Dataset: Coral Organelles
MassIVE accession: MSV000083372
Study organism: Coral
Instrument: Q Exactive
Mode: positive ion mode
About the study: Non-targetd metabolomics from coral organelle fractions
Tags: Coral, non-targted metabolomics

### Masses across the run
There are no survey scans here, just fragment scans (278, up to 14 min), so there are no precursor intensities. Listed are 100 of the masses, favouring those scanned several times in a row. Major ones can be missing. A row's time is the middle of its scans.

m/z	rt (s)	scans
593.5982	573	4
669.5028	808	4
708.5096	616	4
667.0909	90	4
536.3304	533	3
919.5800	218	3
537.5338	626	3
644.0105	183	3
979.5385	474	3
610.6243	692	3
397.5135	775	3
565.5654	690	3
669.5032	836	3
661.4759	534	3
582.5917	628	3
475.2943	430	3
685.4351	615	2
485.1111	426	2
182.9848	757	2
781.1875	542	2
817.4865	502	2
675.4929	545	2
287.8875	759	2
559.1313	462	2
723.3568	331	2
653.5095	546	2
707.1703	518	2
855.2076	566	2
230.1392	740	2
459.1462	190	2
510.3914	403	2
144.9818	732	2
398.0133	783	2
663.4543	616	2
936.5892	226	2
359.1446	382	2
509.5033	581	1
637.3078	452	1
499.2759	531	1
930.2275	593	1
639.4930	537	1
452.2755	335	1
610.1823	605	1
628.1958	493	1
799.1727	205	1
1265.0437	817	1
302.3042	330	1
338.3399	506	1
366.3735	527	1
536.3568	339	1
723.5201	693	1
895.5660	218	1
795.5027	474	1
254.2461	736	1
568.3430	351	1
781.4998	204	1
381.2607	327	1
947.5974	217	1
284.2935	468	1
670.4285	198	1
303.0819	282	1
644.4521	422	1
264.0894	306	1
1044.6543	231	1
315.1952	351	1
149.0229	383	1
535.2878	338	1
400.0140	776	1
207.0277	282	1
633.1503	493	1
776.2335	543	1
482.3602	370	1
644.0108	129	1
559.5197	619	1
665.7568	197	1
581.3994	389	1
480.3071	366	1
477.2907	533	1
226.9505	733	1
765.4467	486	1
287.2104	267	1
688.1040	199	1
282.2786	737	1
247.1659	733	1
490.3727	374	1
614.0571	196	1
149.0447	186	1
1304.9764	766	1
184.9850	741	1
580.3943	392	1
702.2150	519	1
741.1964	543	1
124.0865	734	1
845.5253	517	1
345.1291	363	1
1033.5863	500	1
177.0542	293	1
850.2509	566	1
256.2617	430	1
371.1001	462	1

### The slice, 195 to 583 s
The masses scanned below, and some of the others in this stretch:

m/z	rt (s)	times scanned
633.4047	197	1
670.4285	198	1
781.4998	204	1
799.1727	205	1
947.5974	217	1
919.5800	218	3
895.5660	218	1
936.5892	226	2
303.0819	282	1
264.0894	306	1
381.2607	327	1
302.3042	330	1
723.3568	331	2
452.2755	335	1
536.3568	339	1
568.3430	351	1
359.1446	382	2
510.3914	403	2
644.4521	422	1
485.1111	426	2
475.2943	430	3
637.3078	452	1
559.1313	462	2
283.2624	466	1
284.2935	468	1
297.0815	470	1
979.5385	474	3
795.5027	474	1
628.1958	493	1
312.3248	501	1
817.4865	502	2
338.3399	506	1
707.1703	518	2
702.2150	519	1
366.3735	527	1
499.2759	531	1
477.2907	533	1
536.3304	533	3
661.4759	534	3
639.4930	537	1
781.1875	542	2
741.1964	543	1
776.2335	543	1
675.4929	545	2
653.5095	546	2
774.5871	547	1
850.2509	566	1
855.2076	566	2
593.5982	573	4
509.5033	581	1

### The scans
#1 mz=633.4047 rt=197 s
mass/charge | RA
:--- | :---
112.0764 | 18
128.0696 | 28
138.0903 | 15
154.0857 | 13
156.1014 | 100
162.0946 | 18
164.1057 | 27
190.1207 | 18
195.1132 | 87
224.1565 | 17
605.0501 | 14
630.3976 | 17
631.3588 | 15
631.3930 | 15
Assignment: Small ions: 112.0764 C6H10NO+.

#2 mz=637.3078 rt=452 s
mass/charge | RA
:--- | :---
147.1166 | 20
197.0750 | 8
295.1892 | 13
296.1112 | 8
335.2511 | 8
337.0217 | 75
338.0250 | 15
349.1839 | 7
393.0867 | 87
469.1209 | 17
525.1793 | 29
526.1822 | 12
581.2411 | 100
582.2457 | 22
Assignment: Ion formula probably C33H51O8P2+.
Ranked candidates for C33H50O8P2 [M+H]+:
  CC(C)(C)c1ccc(OP2(=O)OCC3(CO2)COP(=O)(Oc2ccc(C(C)(C)C)cc2C(C)(C)C)OC3)c(C(C)(C)C)c1 (47%)
  something else (53%)
Peak assignments:
  147.1166 = C11H15+
  393.0867 = C15H23O8P2+
  525.1793 = C25H35O8P2+ (loss of C8H16)
  581.2411 = C29H43O8P2+ (loss of C4H8)

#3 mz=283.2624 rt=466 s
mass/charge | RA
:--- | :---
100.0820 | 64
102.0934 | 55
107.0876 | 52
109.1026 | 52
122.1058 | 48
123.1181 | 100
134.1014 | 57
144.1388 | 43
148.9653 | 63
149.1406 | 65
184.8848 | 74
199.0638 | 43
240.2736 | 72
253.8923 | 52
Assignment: Ion formula C18H35O2+; adduct and structure open. A better scan would help confirm this. Much of the strong signal is not assigned to this ion.

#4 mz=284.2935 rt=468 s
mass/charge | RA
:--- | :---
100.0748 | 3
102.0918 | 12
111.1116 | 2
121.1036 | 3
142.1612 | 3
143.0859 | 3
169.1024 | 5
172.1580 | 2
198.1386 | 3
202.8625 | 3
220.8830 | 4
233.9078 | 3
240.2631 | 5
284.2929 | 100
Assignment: Small ions: 102.0918 C5H12NO+.

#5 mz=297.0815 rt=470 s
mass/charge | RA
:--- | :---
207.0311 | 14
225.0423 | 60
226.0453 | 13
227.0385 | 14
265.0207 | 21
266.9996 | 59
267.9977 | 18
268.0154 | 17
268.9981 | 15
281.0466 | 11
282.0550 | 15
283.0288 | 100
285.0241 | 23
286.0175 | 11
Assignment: No confident match or formula.

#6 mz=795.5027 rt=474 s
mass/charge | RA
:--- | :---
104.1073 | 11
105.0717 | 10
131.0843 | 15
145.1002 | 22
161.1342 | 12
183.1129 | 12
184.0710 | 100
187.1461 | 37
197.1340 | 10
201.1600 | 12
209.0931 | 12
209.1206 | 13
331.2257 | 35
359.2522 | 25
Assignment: Small ions: 104.1073 C5H14NO+.

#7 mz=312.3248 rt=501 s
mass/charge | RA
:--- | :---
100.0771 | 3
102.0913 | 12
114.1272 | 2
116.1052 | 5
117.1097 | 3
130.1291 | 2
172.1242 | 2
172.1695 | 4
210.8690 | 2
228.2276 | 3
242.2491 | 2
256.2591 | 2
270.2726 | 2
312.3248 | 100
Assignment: Small ions: 172.1695 C10H22NO+, 114.1272 C7H16N+, 102.0913 C5H12NO+.

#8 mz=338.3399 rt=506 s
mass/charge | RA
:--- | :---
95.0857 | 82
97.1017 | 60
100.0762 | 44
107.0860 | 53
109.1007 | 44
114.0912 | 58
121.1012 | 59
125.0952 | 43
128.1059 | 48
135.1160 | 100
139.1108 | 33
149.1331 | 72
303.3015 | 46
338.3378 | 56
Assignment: Small ions: 121.1012 C9H13+, 114.0912 C6H12NO+, 109.1007 C8H13+, 107.0860 C8H11+, 100.0762 C5H10NO+, 97.1017 C7H13+, 95.0857 C7H11+.

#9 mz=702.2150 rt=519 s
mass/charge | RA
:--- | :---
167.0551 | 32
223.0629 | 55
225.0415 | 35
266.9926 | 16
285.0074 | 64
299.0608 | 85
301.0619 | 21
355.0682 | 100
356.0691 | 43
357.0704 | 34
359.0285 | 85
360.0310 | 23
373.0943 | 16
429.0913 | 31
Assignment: Likely siloxane background ion.

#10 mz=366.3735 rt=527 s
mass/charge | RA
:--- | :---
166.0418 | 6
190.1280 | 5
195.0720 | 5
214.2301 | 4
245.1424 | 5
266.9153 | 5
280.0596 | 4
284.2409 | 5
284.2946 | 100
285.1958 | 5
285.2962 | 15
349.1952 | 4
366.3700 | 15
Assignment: C24H48NO+; most likely C24H47NO as [M+H]+. No structure assigned.
Ranked candidates for C24H47NO [M+H]+:
  N-cyclohexyloctadecanamide, CCCCCCCCCCCCCCCCCC(=O)NC1CCCCC1 (51%)
  something else (49%)
Peak assignments:
  284.2946 = C18H38NO+ (loss of C6H10)
  366.3700 = C24H48NO+ (precursor)

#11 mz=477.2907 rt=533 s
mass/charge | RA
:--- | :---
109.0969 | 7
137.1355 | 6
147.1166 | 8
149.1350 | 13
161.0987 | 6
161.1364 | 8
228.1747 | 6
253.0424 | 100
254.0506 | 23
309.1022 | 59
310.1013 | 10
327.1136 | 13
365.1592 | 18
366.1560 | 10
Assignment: Small ions: 147.1166 C11H15+.

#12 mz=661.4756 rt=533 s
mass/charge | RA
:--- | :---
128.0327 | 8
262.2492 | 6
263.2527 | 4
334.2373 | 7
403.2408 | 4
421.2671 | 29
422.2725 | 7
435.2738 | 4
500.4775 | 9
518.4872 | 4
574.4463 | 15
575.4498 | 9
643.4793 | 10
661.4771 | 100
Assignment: Ion formula probably C36H66N2NaO7+.
Ranked candidates for C36H66N2O7 [M+Na]+:
  CC(C)CCCCCCCC=CCCC(=O)OC(CCCCCCCCCCC(C)C)CC(=O)NCC(=O)NC(CO)C(=O)O (40%)
  something else (60%)
Peak assignments:
  128.0327 = C3H7NNaO3+
  334.2373 = C20H32NO3+
  403.2408 = C17H36N2NaO7+
  421.2671 = C21H38N2NaO5+
  661.4771 = C36H66N2NaO7+ (precursor)

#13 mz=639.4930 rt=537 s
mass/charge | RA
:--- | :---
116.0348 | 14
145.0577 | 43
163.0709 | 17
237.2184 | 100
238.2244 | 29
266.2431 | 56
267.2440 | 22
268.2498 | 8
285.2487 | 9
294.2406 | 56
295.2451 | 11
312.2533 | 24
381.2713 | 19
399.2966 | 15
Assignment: Ion formula C36H67N2O7+; adduct and structure open. A better scan would help confirm this.

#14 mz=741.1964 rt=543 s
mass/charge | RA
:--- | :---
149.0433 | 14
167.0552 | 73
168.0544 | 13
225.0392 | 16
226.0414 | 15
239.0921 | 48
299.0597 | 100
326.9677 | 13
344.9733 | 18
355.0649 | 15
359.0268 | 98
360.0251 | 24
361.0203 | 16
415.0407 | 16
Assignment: Likely siloxane background ion.

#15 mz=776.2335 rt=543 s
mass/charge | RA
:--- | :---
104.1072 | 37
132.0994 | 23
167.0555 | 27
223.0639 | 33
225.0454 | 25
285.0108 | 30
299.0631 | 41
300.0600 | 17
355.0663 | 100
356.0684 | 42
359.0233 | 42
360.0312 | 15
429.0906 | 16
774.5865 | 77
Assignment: Likely siloxane background ion. A better scan would help confirm this.

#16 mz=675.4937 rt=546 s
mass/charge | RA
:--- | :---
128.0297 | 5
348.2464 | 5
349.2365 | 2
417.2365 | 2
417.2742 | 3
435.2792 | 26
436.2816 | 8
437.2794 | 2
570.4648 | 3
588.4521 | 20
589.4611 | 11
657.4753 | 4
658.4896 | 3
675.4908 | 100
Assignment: Ion formula C37H68N2NaO7+; adduct and structure open.

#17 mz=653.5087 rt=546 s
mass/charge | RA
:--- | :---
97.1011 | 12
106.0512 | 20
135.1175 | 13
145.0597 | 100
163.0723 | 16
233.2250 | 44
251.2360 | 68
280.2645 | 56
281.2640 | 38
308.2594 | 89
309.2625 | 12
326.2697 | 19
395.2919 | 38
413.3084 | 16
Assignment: Ion formula probably C37H69N2O7+.

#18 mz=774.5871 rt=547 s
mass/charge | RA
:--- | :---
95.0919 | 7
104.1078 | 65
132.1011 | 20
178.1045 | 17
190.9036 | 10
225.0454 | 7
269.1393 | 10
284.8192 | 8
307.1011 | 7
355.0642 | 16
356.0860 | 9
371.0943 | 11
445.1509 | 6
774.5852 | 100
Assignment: Ion formula probably C46H80NO8+.
Peak assignments:
  104.1078 = C5H14NO+
  132.1011 = C6H14NO2+
  269.1393 = C14H21O5+
  774.5852 = C46H80NO8+ (precursor)

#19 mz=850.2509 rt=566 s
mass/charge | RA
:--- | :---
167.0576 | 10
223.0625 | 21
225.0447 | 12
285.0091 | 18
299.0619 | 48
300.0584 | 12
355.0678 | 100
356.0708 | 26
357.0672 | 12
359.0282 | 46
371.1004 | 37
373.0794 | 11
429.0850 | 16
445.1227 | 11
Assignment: Likely siloxane background ion.

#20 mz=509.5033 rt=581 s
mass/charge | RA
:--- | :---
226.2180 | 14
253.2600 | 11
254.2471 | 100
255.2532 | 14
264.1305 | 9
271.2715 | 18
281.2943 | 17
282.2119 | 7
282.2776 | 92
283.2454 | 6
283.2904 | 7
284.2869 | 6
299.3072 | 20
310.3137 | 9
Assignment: Ion formula C32H65N2O2+; adduct and structure open. A better scan would help confirm this.

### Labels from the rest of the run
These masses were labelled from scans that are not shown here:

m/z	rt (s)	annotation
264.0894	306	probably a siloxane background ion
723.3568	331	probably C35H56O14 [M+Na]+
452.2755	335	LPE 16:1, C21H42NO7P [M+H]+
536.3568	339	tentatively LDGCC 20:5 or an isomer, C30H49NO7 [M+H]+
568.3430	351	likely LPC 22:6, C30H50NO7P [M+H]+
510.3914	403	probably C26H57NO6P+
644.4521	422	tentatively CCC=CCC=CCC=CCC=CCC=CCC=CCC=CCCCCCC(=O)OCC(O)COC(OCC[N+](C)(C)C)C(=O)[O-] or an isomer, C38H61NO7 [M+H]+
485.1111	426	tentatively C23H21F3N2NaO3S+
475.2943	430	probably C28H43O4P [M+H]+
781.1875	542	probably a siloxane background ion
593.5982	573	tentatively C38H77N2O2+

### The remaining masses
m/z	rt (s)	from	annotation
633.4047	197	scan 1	no label
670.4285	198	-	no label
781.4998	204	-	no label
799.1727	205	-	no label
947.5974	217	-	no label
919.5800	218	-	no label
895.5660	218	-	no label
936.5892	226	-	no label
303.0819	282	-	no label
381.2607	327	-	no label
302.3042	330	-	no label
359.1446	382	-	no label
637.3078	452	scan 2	tentatively C33H51O8P2+
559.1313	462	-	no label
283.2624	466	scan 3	probably C18H35O2+ (the spectrum may be mixed)
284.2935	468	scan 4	no label
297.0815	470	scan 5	no label
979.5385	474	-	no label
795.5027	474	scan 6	no label
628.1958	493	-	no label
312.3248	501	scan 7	no label
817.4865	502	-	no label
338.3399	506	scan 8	no label
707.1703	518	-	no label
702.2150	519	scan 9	probably a siloxane background ion
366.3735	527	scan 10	probably C24H47NO [M+H]+
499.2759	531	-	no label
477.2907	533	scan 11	no label
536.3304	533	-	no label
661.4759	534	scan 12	tentatively C36H66N2NaO7+
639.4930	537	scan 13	probably C36H67N2O7+
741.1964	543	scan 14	probably a siloxane background ion
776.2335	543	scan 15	probably a siloxane background ion
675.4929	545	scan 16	probably C37H68N2NaO7+
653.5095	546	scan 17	tentatively C37H69N2O7+
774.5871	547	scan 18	tentatively C46H80NO8+
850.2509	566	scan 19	probably a siloxane background ion
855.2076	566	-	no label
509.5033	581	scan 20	probably C32H65N2O2+